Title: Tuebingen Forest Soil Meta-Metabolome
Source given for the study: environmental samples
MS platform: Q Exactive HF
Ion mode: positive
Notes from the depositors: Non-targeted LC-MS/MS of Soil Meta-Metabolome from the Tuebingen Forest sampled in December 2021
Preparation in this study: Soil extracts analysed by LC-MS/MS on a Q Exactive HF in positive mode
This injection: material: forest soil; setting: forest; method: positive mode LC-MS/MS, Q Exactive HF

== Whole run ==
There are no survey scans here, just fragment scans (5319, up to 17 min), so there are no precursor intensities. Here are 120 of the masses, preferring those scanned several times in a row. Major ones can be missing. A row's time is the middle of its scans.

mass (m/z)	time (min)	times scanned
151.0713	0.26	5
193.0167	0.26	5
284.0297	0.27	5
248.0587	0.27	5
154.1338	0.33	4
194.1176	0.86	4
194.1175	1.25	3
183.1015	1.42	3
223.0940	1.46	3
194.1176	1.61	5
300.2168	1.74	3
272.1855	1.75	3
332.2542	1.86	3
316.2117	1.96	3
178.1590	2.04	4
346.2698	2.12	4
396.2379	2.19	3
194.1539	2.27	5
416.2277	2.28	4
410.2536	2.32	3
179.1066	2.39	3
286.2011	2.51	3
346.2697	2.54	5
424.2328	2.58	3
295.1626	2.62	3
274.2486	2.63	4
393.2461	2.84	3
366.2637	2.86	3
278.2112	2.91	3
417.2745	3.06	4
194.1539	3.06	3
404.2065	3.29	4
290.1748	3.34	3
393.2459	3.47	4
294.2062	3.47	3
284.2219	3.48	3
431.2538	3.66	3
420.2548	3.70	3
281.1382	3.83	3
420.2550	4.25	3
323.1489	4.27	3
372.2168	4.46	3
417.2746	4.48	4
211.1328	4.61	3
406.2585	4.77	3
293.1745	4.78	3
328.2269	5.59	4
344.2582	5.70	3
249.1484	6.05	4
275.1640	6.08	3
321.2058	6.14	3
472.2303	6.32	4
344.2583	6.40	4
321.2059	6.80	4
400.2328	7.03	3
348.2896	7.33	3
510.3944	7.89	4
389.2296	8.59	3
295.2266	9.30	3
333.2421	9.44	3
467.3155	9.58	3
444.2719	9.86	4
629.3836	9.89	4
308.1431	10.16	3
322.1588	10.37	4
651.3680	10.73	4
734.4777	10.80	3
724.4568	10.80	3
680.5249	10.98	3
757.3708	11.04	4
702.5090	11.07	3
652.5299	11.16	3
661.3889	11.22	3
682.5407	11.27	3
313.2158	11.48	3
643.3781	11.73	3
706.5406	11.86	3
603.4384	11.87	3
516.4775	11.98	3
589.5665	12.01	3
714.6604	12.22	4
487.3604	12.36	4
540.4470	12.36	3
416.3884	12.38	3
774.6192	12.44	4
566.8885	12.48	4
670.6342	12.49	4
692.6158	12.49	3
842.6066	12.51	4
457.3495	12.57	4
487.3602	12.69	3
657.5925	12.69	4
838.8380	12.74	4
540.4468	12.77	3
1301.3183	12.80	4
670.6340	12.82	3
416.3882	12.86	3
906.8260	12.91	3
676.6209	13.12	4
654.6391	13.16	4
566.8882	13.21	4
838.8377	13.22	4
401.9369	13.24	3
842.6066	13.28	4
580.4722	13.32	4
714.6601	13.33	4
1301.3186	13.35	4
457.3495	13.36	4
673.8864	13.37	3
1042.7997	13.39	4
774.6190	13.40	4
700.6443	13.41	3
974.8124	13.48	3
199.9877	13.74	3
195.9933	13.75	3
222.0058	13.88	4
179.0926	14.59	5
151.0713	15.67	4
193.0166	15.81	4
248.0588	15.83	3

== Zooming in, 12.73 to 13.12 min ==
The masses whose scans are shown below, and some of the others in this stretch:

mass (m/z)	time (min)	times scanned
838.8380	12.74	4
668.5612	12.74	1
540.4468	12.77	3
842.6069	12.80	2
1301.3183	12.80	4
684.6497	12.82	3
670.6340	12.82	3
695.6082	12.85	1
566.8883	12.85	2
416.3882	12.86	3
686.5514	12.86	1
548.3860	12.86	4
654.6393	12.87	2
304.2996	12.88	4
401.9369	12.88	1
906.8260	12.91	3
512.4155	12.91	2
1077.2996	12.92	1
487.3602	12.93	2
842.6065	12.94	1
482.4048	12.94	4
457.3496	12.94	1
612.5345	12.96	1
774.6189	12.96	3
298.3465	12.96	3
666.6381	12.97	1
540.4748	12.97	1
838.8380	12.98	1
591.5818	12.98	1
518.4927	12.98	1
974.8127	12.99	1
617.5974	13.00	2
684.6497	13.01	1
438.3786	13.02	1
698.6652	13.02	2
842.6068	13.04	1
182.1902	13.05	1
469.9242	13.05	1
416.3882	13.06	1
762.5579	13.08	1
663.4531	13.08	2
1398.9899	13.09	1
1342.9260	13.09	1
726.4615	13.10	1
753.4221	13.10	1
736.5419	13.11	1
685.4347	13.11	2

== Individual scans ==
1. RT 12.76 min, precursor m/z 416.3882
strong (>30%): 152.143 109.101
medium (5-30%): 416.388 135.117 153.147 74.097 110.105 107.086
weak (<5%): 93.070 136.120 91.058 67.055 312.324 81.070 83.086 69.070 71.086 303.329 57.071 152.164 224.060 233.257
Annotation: Ion formula probably C28H50NO+.
Assigned peaks:
  74.097: C4H12N+
  107.086: C8H11+
  109.101: C8H13+
  152.143: C10H18N+
  416.388: precursor

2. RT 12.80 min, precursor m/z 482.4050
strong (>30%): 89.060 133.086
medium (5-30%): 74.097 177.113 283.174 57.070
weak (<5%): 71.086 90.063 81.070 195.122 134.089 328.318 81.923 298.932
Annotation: The ion is C25H56NO7+. Class: Organooxygen compounds.
Assigned peaks:
  57.070: C4H9+
  71.086: C5H11+

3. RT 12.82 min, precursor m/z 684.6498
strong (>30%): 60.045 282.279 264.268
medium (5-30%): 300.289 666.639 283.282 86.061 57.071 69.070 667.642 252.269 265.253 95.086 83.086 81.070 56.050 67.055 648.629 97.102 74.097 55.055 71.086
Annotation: Ion C42H86NO5+, likely [M+H]+ of C42H85NO5; structure open. Class: Sphingolipids.
Assigned peaks:
  55.055: C4H7+
  56.050: C3H6N+
  57.071: C4H9+
  60.045: C2H6NO+
  67.055: C5H7+
  69.070: C5H9+
  71.086: C5H11+
  74.097: C4H12N+
  81.070: C6H9+
  83.086: C6H11+
  86.061: C4H8NO+
  95.086: C7H11+
  97.102: C7H13+
  252.269: C17H34N+
  264.268: C18H34N+
  265.253: C18H33O+
  282.279: C18H36NO+
  300.289: C18H38NO2+
  648.629: C42H82NO3+ (loss of 2 H2O)
  666.639: C42H84NO4+ (loss of H2O)

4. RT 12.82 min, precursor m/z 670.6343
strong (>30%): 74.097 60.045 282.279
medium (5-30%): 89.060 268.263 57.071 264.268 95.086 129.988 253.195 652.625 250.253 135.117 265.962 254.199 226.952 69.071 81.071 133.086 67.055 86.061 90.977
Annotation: Lipid Cer 41:0;O4 (C41H83NO5, [M+H]+); chains and positions are not fixed.
Assigned peaks:
  57.071: C4H9+
  60.045: C2H6NO+
  67.055: C5H7+
  69.071: C5H9+
  74.097: C4H12N+
  81.071: C6H9+
  86.061: C4H8NO+
  95.086: C7H11+
  250.253: C17H32N+
  253.195: C19H25+
  264.268: C18H34N+
  268.263: C17H34NO+
  282.279: C18H36NO+
  652.625: C41H82NO4+ (loss of H2O)

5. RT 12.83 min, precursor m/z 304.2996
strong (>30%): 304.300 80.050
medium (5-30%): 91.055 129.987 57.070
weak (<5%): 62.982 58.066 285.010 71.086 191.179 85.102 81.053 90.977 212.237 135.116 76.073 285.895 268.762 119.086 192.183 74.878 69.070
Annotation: Cetylpyridinium, CCCCCCCCCCCCCCCC[n+]1ccccc1 or a close isomer (C21H38N, [M]+). Class: Pyridines and derivatives.
Assigned peaks:
  57.070: C4H9+
  58.066: C3H8N+
  71.086: C5H11+
  80.050: C5H6N+
  85.102: C6H13+
  91.055: C7H7+
  191.179: C14H23+
  304.300: precursor

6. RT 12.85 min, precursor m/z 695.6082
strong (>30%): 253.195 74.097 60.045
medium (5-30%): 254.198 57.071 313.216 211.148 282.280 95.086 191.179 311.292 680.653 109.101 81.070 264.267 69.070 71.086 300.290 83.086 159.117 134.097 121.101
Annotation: By mass alone: 134.097 C9H12N+, 109.101 C8H13+, 95.086 C7H11+, 81.070 C6H9+, 74.097 C4H12N+, 69.070 C5H9+.

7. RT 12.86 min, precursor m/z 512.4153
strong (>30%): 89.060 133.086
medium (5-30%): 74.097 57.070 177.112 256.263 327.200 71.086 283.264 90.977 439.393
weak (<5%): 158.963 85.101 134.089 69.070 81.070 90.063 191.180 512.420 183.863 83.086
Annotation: The ion is C26H58NO8+. Class: Organooxygen compounds.
Assigned peaks:
  57.070: C4H9+
  71.086: C5H11+
  89.060: C4H9O2+
  177.112: C8H17O4+
  512.420: precursor

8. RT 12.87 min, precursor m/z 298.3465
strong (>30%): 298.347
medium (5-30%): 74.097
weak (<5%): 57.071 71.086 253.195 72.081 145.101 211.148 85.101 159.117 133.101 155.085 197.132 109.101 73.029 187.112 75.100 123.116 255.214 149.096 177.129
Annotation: The ion is C20H44N+.
Assigned peaks:
  57.071: C4H9+
  71.086: C5H11+
  72.081: C4H10N+
  74.097: C4H12N+
  85.101: C6H13+
  298.347: precursor

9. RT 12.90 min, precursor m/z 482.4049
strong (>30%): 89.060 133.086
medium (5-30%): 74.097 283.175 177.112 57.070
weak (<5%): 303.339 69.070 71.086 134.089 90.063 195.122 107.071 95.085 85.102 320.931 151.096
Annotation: Ion C25H56NO7+, likely [M+NH4]+ of C25H52O7; structure open. Class: Organooxygen compounds.
Candidates for C25H52O7 [M+NH4]+, with the chance of each:
  CCCCCCCCCCCCCOCCOCCOCCOCCOCCOCCO, p=0.21
  CCCCCCCCCCCC(C)OCCOCCOCCOCCOCCOCCO (in silico), p=0.12
  CC(C)CCCCCCCCCCOCCOCCOCCOCCOCCOCCO, p=0.03
  something else, p=0.64
Assigned peaks:
  57.070: C4H9+
  283.175: C12H27O7+

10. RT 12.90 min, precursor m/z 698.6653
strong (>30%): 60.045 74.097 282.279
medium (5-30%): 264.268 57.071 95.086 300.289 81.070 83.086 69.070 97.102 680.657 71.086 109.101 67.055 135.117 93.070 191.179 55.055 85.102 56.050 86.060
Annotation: Ion C43H88NO5+, likely [M+H]+ of C43H87NO5; structure open.
Assigned peaks:
  55.055: C4H7+
  56.050: C3H6N+
  57.071: C4H9+
  60.045: C2H6NO+
  67.055: C5H7+
  69.070: C5H9+
  71.086: C5H11+
  74.097: C4H12N+
  81.070: C6H9+
  83.086: C6H11+
  85.102: C6H13+
  86.060: C4H8NO+
  93.070: C7H9+
  95.086: C7H11+
  97.102: C7H13+
  109.101: C8H13+
  191.179: C14H23+
  264.268: C18H34N+
  282.279: C18H36NO+
  680.657: C43H86NO4+ (loss of H2O)

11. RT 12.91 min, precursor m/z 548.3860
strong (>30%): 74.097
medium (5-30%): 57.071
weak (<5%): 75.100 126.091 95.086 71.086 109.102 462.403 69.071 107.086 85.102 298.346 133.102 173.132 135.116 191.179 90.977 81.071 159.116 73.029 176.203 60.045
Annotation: By mass alone: 74.097 C4H12N+. Formula candidates: C32H55NO4P+ 0.33.

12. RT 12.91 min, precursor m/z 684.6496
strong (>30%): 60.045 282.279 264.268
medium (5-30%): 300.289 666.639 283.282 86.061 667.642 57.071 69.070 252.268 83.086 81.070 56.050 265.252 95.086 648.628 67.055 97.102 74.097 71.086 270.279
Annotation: Ion C42H86NO5+, likely [M+H]+ of C42H85NO5; structure open. Class: Sphingolipids.
Assigned peaks:
  56.050: C3H6N+
  57.071: C4H9+
  60.045: C2H6NO+
  67.055: C5H7+
  69.070: C5H9+
  71.086: C5H11+
  74.097: C4H12N+
  81.070: C6H9+
  83.086: C6H11+
  86.061: C4H8NO+
  95.086: C7H11+
  97.102: C7H13+
  252.268: C17H34N+
  264.268: C18H34N+
  270.279: C17H36NO+
  282.279: C18H36NO+
  300.289: C18H38NO2+
  648.628: C42H82NO3+ (loss of 2 H2O)
  666.639: C42H84NO4+ (loss of H2O)

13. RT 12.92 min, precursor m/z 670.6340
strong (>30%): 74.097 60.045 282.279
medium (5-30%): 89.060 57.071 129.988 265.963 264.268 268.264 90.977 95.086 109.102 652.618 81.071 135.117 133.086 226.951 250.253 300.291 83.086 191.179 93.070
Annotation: Lipid Cer 41:0;O4 (C41H83NO5, [M+H]+); chains and positions are not fixed.
Assigned peaks:
  57.071: C4H9+
  60.045: C2H6NO+
  74.097: C4H12N+
  81.071: C6H9+
  83.086: C6H11+
  93.070: C7H9+
  95.086: C7H11+
  109.102: C8H13+
  191.179: C14H23+
  250.253: C17H32N+
  264.268: C18H34N+
  268.264: C17H34NO+
  282.279: C18H36NO+
  300.291: C18H38NO2+

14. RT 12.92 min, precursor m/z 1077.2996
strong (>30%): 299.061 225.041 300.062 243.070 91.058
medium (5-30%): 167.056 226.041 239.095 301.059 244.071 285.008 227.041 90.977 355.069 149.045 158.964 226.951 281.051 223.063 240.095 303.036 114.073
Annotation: By mass alone: 149.045 C5H9O5+.

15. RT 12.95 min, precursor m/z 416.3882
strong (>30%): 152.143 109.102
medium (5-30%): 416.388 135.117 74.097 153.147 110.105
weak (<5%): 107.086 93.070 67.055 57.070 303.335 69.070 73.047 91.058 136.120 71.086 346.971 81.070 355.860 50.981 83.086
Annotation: Ion formula probably C28H50NO+.
Assigned peaks:
  74.097: C4H12N+
  107.086: C8H11+
  109.102: C8H13+
  152.143: C10H18N+
  416.388: precursor

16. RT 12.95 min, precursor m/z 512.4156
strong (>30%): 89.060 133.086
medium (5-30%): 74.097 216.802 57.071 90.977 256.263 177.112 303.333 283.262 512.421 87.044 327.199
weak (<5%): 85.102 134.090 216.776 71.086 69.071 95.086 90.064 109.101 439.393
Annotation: The ion is C26H58NO8+. Class: Organooxygen compounds.
Assigned peaks:
  57.071: C4H9+
  69.071: C5H9+
  71.086: C5H11+
  85.102: C6H13+
  87.044: C4H7O2+
  89.060: C4H9O2+
  95.086: C7H11+
  109.101: C8H13+
  177.112: C8H17O4+
  256.263: C16H34NO+
  512.421: precursor

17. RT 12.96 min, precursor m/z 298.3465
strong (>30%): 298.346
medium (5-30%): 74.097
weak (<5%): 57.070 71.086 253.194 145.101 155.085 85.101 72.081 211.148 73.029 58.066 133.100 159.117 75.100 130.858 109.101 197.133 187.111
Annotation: The ion is C20H44N+.
Assigned peaks:
  57.070: C4H9+
  58.066: C3H8N+
  71.086: C5H11+
  72.081: C4H10N+
  74.097: C4H12N+
  85.101: C6H13+
  298.346: precursor

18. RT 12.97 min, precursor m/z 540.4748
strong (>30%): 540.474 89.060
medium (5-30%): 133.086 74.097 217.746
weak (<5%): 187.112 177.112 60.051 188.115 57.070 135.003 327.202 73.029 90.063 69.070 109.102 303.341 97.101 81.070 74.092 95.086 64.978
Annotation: By mass alone: 97.101 C7H13+, 89.060 C4H9O2+, 81.070 C6H9+, 74.097 C4H12N+, 73.029 C3H5O2+, 69.070 C5H9+. Commonly read as 89.060 (polyethylene glycol unit), though other structures fit.

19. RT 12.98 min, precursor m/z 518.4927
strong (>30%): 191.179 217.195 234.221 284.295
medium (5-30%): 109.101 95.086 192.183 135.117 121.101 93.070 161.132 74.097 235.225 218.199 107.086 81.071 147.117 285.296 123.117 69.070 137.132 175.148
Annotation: Ion formula probably C34H64NO2+.
Assigned peaks:
  69.070: C5H9+
  74.097: C4H12N+
  81.071: C6H9+
  93.070: C7H9+
  95.086: C7H11+
  107.086: C8H11+
  109.101: C8H13+
  137.132: C10H17+
  161.132: C12H17+
  175.148: C13H19+
  191.179: C14H23+
  217.195: C16H25+
  234.221: C16H28N+
  284.295: C18H38NO+

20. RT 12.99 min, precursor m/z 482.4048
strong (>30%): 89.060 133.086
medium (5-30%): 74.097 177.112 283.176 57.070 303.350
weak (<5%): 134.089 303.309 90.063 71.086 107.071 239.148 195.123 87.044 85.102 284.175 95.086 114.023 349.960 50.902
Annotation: The ion is C25H56NO7+. Class: Organooxygen compounds.
Assigned peaks:
  57.070: C4H9+
  283.176: C12H27O7+

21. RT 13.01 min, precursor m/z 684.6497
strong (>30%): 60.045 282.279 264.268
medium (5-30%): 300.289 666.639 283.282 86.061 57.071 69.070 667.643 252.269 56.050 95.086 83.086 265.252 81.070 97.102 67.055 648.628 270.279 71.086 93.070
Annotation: Ion C42H86NO5+, likely [M+H]+ of C42H85NO5; structure open. Class: Sphingolipids.
Assigned peaks:
  56.050: C3H6N+
  57.071: C4H9+
  60.045: C2H6NO+
  67.055: C5H7+
  69.070: C5H9+
  71.086: C5H11+
  81.070: C6H9+
  83.086: C6H11+
  86.061: C4H8NO+
  93.070: C7H9+
  95.086: C7H11+
  97.102: C7H13+
  252.269: C17H34N+
  264.268: C18H34N+
  270.279: C17H36NO+
  282.279: C18H36NO+
  300.289: C18H38NO2+
  648.628: C42H82NO3+ (loss of 2 H2O)
  666.639: C42H84NO4+ (loss of H2O)

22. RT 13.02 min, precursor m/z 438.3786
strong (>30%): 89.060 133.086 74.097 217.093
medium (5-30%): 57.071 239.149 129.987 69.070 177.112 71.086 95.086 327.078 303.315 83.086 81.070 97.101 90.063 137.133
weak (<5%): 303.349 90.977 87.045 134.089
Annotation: The ion is C23H52NO6+. Class: Organooxygen compounds.
Assigned peaks:
  57.071: C4H9+
  69.070: C5H9+
  71.086: C5H11+
  81.070: C6H9+
  83.086: C6H11+
  87.045: C4H7O2+
  95.086: C7H11+
  97.101: C7H13+
  137.133: C10H17+
  239.149: C10H23O6+

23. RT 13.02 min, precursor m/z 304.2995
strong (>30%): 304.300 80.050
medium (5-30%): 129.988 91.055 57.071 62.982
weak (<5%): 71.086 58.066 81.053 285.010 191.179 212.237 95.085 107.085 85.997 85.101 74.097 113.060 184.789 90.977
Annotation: Cetylpyridinium, CCCCCCCCCCCCCCCC[n+]1ccccc1 or a close isomer (C21H38N, [M]+). Class: Pyridines and derivatives.
Assigned peaks:
  57.071: C4H9+
  58.066: C3H8N+
  71.086: C5H11+
  80.050: C5H6N+
  91.055: C7H7+
  212.237: C14H30N+ (loss of C7H8)
  304.300: precursor

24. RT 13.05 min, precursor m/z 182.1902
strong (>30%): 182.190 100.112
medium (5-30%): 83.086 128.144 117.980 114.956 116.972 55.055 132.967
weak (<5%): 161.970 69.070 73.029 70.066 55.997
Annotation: The ion is C12H24N+. Class: Organonitrogen compounds.
Assigned peaks:
  55.055: C4H7+
  69.070: C5H9+
  83.086: C6H11+ (loss of C6H13N)
  100.112: C6H14N+ (loss of C6H10)
  128.144: C8H18N+ (loss of C4H6)
  182.190: precursor

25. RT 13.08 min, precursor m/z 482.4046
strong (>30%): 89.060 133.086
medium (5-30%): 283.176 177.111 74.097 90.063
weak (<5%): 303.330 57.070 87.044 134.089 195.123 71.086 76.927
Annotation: Ion C25H56NO7+, likely [M+NH4]+ of C25H52O7; structure open. Class: Organooxygen compounds.
Candidates for C25H52O7 [M+NH4]+, with the chance of each:
  CCCCCCCCCCCCCOCCOCCOCCOCCOCCOCCO, p=0.28
  CCCCCCCCCCCC(C)OCCOCCOCCOCCOCCOCCO (in silico), p=0.06
  something else, p=0.66
Assigned peaks:
  57.070: C4H9+
  283.176: C12H27O7+

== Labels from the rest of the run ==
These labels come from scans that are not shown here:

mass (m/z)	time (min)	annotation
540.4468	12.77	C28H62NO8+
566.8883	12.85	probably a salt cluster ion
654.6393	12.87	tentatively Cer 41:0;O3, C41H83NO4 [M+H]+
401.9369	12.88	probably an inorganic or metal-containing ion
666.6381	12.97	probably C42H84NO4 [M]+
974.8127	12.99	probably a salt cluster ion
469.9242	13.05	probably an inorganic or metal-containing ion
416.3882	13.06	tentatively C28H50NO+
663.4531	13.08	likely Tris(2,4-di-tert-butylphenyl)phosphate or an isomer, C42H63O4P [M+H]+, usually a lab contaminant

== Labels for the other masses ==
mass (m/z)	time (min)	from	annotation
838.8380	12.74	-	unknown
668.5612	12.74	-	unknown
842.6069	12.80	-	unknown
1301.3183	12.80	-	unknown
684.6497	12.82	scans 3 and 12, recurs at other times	probably C42H85NO5 [M+H]+ (perhaps background, or a peak's tail)
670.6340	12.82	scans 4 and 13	Cer 41:0;O4, C41H83NO5 [M+H]+
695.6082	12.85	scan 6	unknown
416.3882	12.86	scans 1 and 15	tentatively C28H50NO+
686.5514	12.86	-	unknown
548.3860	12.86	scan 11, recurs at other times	unknown (perhaps background, or a peak's tail)
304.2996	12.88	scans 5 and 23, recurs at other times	Cetylpyridinium or an isomer, C21H38N [M]+, usually a lab contaminant (perhaps background, or a peak's tail)
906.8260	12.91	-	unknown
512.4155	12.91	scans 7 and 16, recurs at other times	C26H58NO8+ (perhaps background, or a peak's tail)
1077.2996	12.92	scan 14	unknown
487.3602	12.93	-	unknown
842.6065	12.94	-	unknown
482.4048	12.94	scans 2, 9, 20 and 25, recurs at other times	probably C25H52O7 [M+NH4]+ (perhaps background, or a peak's tail)
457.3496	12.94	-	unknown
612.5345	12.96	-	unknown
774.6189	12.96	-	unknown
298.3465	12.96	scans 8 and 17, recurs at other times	C20H44N+ (perhaps background, or a peak's tail)
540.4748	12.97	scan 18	unknown
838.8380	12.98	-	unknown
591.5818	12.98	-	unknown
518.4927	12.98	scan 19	tentatively C34H64NO2+
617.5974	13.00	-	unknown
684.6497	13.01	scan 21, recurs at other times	probably C42H85NO5 [M+H]+ (perhaps background, or a peak's tail)
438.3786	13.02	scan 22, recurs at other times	C23H52NO6+ (perhaps background, or a peak's tail)
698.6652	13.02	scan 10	probably C43H87NO5 [M+H]+
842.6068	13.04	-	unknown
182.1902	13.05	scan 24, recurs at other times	C12H24N+ (perhaps background, or a peak's tail)
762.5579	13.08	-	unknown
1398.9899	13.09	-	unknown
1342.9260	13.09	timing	probably [2M+NH4]+ of the molecule that gives 663.4531 (likely Tris(2,4-di-tert-butylphenyl)phosphate or an isomer), usually a lab contaminant
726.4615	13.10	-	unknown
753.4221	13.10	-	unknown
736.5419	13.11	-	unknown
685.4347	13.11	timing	probably [M+Na]+ of the molecule that gives 663.4531 (likely Tris(2,4-di-tert-butylphenyl)phosphate or an isomer), usually a lab contaminant

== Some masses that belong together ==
- At 13.08 min, 3 masses probably come from one molecule, likely Tris(2,4-di-tert-butylphenyl)phosphate or an isomer (C42H63O4P), usually a lab contaminant: 663.4531 [M+H]+, 685.4347 [M+Na]+ and 1342.9260 [2M+NH4]+.